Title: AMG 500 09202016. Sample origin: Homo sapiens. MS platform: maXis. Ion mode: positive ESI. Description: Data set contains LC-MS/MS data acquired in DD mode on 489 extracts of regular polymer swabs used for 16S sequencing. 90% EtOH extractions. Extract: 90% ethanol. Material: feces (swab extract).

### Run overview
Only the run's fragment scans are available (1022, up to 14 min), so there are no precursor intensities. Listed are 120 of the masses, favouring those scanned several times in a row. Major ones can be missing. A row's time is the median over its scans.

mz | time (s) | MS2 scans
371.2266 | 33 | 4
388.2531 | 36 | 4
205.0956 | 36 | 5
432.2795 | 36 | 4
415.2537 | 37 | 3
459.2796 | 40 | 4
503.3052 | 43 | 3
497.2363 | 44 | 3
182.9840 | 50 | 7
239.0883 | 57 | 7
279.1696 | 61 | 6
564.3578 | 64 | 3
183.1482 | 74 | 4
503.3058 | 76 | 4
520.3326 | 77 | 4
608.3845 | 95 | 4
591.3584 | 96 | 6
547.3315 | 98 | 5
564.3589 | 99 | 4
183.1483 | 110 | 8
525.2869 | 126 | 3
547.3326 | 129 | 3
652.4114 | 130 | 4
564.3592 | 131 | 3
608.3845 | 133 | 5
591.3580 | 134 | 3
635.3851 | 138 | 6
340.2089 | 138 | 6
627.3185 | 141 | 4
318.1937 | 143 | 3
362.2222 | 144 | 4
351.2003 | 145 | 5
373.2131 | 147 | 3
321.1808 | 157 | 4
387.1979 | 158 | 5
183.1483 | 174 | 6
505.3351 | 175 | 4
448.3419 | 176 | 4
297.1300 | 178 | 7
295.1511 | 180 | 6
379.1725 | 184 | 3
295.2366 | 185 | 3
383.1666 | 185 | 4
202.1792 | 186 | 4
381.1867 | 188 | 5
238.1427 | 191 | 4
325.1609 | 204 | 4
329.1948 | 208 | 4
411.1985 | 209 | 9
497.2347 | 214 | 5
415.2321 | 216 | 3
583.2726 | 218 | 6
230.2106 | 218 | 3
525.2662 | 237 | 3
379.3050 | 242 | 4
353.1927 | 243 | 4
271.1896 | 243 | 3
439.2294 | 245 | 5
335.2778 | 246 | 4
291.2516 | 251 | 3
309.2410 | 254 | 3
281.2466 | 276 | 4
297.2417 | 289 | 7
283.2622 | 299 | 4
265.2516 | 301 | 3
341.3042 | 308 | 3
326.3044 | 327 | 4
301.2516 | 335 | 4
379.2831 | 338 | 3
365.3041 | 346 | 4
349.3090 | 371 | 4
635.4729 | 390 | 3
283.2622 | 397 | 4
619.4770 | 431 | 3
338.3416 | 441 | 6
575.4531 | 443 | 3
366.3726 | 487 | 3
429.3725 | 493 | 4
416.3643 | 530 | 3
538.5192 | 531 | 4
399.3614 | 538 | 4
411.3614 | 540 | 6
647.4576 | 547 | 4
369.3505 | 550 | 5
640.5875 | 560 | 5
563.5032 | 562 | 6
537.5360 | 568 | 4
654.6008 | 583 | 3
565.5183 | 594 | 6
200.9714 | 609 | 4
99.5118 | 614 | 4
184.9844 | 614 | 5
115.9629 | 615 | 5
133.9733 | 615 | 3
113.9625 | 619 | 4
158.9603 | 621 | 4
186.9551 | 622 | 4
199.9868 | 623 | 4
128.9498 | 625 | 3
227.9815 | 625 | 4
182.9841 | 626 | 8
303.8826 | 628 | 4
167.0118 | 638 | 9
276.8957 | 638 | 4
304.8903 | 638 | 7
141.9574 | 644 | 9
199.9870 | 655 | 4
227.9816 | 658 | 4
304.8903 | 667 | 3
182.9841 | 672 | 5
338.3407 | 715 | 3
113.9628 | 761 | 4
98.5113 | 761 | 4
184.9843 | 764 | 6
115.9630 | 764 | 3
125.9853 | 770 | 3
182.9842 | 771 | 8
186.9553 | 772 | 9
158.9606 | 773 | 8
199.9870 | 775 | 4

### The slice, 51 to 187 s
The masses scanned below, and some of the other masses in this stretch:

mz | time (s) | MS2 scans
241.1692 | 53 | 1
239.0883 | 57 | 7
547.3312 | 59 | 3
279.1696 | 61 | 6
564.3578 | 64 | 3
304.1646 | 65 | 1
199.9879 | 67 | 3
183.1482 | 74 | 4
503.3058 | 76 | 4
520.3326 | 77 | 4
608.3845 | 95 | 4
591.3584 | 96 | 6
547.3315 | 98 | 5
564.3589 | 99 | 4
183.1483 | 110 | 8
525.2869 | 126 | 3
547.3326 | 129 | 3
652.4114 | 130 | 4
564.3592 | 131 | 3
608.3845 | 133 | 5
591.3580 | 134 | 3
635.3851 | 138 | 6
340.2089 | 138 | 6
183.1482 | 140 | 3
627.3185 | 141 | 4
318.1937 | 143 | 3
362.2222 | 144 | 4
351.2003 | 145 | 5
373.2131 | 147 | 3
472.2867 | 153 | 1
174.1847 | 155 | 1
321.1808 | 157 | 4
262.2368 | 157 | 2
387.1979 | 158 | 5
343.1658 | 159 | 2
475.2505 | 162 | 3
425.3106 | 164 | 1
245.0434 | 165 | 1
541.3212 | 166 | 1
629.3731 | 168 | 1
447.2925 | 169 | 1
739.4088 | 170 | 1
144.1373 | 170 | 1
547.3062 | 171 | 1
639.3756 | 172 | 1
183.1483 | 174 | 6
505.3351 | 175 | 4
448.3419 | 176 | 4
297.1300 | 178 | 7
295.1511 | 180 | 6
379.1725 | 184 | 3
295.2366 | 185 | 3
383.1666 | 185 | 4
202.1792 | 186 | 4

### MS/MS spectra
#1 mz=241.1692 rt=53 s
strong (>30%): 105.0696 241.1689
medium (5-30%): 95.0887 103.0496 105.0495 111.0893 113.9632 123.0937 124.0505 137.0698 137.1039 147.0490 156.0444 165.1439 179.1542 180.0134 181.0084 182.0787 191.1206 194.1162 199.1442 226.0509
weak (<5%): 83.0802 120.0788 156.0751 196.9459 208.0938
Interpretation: Ion formula probably C16H21N2+.
Peak formulas, by exact mass: 241.1689 precursor | 105.0696 C8H9+ loss of C8H12N2

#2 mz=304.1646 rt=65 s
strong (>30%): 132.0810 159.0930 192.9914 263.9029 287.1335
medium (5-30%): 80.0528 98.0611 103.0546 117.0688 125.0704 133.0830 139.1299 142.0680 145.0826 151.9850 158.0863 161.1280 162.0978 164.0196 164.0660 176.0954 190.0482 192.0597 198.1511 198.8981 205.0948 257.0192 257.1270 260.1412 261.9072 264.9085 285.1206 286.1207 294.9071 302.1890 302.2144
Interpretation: By mass alone: 125.0704 C6H9N2O+, 117.0688 C9H9+.

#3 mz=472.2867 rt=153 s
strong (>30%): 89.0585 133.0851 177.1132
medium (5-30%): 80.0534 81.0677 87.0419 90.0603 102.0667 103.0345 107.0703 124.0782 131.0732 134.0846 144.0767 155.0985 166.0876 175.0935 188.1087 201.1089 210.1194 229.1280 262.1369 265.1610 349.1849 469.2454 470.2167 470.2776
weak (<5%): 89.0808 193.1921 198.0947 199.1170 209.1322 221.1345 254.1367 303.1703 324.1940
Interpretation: By mass alone: 133.0851 C6H13O3+, 89.0585 C4H9O2+.

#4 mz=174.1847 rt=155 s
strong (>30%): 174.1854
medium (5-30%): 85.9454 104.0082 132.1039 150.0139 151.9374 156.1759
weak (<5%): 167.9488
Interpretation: Ion formula probably C10H24NO+.

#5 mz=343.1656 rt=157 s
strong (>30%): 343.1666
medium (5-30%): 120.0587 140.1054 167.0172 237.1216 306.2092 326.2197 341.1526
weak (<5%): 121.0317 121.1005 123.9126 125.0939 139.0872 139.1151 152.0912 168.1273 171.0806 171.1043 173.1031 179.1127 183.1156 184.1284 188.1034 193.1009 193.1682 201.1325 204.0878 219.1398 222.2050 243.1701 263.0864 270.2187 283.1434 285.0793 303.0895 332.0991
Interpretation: Precursor loses C2H4O2 to 283.1434. By mass alone: 121.1005 C9H13+.

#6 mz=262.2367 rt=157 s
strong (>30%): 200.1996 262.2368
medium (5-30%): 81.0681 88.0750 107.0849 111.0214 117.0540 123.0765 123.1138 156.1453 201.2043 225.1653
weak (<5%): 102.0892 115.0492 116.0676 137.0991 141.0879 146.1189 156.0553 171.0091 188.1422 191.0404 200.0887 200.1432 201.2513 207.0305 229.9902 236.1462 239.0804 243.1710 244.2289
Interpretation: Ion formula probably C14H32NO3+.

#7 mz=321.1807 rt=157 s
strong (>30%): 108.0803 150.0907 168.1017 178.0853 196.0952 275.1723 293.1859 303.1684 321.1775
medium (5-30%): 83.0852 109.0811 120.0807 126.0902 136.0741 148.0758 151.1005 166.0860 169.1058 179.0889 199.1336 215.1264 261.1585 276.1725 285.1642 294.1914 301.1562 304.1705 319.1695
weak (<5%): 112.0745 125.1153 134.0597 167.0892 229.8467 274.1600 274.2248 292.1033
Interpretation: C17H25N2O4+; most likely C17H24N2O4 as [M+H]+. No structure assigned.
Peak formulas, by exact mass: 321.1775 precursor | 303.1684 C17H23N2O3+ loss of H2O | 275.1723 C16H23N2O2+ loss of CH2O2 | 261.1585 C15H21N2O2+ loss of C2H4O2 | 215.1264 C11H19O4+ loss of C6H6N2 | 199.1336 C14H17N+• | 196.0952 C10H14NO3+ loss of C7H11NO | 178.0853 C10H12NO2+ loss of C7H13NO2 | 150.0907 C9H12NO+ loss of C8H13NO3 | 136.0741 C8H10NO+ loss of C9H15NO3 | 134.0597 C8H8NO+ loss of C9H17NO3 | 126.0902 C7H12NO+ loss of C10H13NO3 | 120.0807 C8H10N+ | 112.0745 C6H10NO+ | 108.0803 C7H10N+ | 83.0852 C6H11+

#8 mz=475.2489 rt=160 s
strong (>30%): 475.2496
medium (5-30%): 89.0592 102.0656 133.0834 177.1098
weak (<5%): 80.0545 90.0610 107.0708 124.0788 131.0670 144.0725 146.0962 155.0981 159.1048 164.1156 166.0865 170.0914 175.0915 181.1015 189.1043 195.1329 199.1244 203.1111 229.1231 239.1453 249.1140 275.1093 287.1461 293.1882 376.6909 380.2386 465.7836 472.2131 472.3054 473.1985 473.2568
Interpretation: By mass alone: 102.0656 C3H8N3O+, 89.0592 C4H9O2+.

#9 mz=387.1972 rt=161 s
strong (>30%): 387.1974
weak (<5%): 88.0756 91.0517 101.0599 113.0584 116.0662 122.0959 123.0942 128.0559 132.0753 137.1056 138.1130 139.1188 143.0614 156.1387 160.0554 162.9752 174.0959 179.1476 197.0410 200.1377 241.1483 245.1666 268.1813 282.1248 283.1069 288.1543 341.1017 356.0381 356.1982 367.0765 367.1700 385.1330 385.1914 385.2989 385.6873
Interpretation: Ion formula probably C17H32NaO8+. Another ion of the same compound would help confirm this.

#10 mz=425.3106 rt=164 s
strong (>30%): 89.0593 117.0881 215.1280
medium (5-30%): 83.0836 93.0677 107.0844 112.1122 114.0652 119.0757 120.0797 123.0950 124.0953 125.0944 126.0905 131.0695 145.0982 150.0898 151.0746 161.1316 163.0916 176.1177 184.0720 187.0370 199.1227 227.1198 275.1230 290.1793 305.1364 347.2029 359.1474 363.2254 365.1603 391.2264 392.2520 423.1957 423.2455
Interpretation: By mass alone: 161.1316 C12H17+, 151.0746 C9H11O2+, 131.0695 C6H11O3+, 126.0905 C7H12NO+, 120.0797 C8H10N+, 114.0652 C4H8N3O+, 107.0844 C8H11+, 89.0593 C4H9O2+.

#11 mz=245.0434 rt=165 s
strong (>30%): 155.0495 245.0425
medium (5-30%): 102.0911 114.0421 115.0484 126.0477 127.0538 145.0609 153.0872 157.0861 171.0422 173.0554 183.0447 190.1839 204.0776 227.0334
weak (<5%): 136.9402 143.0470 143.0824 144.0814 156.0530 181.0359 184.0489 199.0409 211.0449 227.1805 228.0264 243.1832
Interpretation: Ion formula probably C13H9O5+.

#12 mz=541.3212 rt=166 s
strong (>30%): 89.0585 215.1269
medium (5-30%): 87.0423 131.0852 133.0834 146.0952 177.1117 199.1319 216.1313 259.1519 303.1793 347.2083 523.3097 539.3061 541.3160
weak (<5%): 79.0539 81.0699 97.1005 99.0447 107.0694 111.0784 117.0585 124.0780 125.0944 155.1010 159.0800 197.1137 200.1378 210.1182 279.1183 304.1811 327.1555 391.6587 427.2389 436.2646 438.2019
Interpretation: Ion formula probably C25H49O12+.
Possible structures for C25H48O12 [M+H]+ (probability): O=C(O)CCCCCCCC(=O)OCCOCCOCCOCCOCCOCCOCCOCCO (in silico) (17%) | other (83%)
Peak formulas, by exact mass: 541.3160 precursor | 259.1519 C13H23O5+ | 215.1269 C11H19O4+ | 199.1319 C11H19O3+ | 177.1117 C8H17O4+ | 159.0800 C11H11O+ | 131.0852 C10H11+ | 89.0585 C4H9O2+ | 81.0699 C6H9+ | 79.0539 C6H7+

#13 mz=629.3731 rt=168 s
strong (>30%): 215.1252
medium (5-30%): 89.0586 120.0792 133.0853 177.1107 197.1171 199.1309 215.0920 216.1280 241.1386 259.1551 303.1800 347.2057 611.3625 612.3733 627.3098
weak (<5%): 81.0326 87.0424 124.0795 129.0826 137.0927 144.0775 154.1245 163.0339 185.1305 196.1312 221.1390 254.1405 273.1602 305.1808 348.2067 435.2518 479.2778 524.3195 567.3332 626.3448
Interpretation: C29H57O14+; most likely C29H56O14 as [M+H]+. No structure assigned. This scan alone may not settle the call.
Peak formulas, by exact mass: 215.1252 C11H19O4+ | 199.1309 C11H19O3+ | 177.1107 C8H17O4+ | 133.0853 C6H13O3+ | 89.0586 C4H9O2+ | 87.0424 C4H7O2+

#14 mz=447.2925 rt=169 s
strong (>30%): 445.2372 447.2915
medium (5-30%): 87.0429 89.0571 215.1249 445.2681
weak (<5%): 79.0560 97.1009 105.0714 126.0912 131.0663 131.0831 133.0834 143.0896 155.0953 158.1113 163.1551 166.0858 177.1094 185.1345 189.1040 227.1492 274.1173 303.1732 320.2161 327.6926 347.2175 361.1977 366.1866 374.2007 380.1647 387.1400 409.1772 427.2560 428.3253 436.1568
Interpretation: Ion formula probably C21H44NaO8+. Another ion of the same compound would help confirm this.

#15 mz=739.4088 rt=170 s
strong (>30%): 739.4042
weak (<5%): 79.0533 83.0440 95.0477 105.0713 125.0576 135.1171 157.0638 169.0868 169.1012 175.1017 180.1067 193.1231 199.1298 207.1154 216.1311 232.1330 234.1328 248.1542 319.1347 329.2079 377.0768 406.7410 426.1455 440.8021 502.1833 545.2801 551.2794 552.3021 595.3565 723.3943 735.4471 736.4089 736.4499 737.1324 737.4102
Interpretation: Ion formula probably C33H64NaO16+. Another ion of the same compound would help confirm this.

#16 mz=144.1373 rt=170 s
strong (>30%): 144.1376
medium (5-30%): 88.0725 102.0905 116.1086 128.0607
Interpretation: Ion formula probably C8H18NO+. This scan alone may not settle the call.

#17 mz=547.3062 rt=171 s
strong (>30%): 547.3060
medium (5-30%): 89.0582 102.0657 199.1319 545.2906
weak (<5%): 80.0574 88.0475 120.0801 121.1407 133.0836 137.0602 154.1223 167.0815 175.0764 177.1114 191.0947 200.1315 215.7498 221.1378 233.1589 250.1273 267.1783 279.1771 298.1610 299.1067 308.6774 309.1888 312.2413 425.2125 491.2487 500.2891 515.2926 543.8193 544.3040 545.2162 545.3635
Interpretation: By mass alone: 120.0801 C8H10N+, 102.0657 C3H8N3O+.

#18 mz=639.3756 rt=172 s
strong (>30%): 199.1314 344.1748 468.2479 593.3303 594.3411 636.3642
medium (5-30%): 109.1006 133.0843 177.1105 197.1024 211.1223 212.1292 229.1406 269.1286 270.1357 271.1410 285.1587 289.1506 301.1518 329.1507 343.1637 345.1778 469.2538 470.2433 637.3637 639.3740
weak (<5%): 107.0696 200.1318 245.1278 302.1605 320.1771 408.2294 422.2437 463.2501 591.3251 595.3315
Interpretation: C35H51N4O7+; most likely C35H50N4O7 as [M+H]+. No structure assigned. This scan alone may not settle the call.
Peak formulas, by exact mass: 639.3740 precursor | 468.2479 C28H36O6+• | 344.1748 C24H24O2+• | 343.1637 C19H23N2O4+ | 329.1507 C23H21O2+ | 301.1518 C17H21N2O3+ | 285.1587 C17H21N2O2+ | 271.1410 C16H19N2O2+ | 211.1223 C14H15N2+ | 199.1314 C11H19O3+ | 197.1024 C8H13N4O2+ | 109.1006 C8H13+

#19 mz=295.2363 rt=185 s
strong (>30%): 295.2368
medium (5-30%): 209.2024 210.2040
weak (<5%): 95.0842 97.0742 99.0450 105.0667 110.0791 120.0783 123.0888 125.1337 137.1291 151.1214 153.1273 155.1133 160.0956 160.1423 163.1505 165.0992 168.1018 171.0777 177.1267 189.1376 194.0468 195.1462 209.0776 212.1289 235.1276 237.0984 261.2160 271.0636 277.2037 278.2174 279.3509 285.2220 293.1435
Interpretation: By mass alone: 151.1214 C9H15N2+, 95.0842 C7H11+.

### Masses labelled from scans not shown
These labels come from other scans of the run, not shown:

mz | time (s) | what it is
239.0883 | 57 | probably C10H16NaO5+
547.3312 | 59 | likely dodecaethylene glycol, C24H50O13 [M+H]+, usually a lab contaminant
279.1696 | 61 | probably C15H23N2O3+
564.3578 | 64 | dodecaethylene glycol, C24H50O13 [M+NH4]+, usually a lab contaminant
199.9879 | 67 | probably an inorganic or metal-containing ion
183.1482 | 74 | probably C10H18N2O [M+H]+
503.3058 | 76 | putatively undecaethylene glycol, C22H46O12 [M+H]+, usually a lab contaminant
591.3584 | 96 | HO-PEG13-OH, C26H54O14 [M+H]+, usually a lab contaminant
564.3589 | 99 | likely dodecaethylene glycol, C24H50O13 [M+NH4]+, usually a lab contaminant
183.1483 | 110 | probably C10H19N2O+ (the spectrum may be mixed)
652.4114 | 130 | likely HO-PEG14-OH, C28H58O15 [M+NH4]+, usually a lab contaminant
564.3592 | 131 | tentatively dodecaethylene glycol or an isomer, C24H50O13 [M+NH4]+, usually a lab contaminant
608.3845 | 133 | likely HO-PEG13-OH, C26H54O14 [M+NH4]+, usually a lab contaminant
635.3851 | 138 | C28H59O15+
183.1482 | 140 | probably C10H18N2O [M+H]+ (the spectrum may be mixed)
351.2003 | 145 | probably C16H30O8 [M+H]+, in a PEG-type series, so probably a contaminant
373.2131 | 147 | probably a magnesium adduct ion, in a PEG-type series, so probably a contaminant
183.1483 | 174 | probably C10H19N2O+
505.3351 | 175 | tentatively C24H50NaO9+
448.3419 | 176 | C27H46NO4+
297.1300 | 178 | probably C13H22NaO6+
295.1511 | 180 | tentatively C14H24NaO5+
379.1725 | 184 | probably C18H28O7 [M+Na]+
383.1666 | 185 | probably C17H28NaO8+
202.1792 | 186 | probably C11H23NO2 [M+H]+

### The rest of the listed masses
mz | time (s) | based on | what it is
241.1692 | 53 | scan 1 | tentatively C16H21N2+
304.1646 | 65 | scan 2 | no label
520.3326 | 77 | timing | probably [M+NH4]+ of the molecule that gives 503.3058 (putatively undecaethylene glycol), usually a lab contaminant
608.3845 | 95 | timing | probably [M+NH4]+ of the molecule that gives 591.3584 (HO-PEG13-OH), usually a lab contaminant
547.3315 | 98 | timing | probably [M+H]+ of the molecule that gives 564.3589 (likely dodecaethylene glycol), usually a lab contaminant
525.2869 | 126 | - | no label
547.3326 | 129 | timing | probably [M+H]+ of the molecule that gives 564.3592 (tentatively dodecaethylene glycol or an isomer), usually a lab contaminant
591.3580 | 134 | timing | probably [M+H]+ of the molecule that gives 608.3845 (likely HO-PEG13-OH), usually a lab contaminant
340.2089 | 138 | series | likely an ethoxylated polymer, one of a series 44.026 Da apart in neutral mass
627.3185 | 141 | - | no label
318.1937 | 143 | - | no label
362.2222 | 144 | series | likely an ethoxylated polymer, one of a series 44.026 Da apart in neutral mass
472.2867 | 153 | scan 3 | no label
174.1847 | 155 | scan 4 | tentatively C10H24NO+
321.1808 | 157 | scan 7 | probably C17H24N2O4 [M+H]+
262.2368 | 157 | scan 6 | tentatively C14H32NO3+
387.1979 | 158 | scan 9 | tentatively C17H32NaO8+
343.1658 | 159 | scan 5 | no label
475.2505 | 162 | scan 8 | no label
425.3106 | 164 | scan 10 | no label
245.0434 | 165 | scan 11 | tentatively C13H9O5+
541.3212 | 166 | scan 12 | tentatively C25H49O12+
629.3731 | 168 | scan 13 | probably C29H56O14 [M+H]+
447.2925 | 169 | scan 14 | tentatively C21H44NaO8+
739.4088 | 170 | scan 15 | tentatively C33H64NaO16+
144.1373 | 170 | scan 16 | tentatively C8H18NO+
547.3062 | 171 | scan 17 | no label
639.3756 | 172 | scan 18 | probably C35H50N4O7 [M+H]+
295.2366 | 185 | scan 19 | no label

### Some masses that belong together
- At 76 s, 2 masses probably come from one molecule, putatively undecaethylene glycol (C22H46O12), usually a lab contaminant: 503.3058 [M+H]+ and 520.3326 [M+NH4]+.
- At 96 s, 2 masses probably come from one molecule, HO-PEG13-OH (C26H54O14), usually a lab contaminant: 591.3584 [M+H]+ and 608.3845 [M+NH4]+.
- At 99 s, 2 masses probably come from one molecule, likely dodecaethylene glycol (C24H50O13), usually a lab contaminant: 564.3589 [M+NH4]+ and 547.3315 [M+H]+.
- At 131 s, 2 masses probably come from one molecule, tentatively dodecaethylene glycol or an isomer (C24H50O13), usually a lab contaminant: 564.3592 [M+NH4]+ and 547.3326 [M+H]+.
- At 133 s, 2 masses probably come from one molecule, likely HO-PEG13-OH (C26H54O14), usually a lab contaminant: 608.3845 [M+NH4]+ and 591.3580 [M+H]+.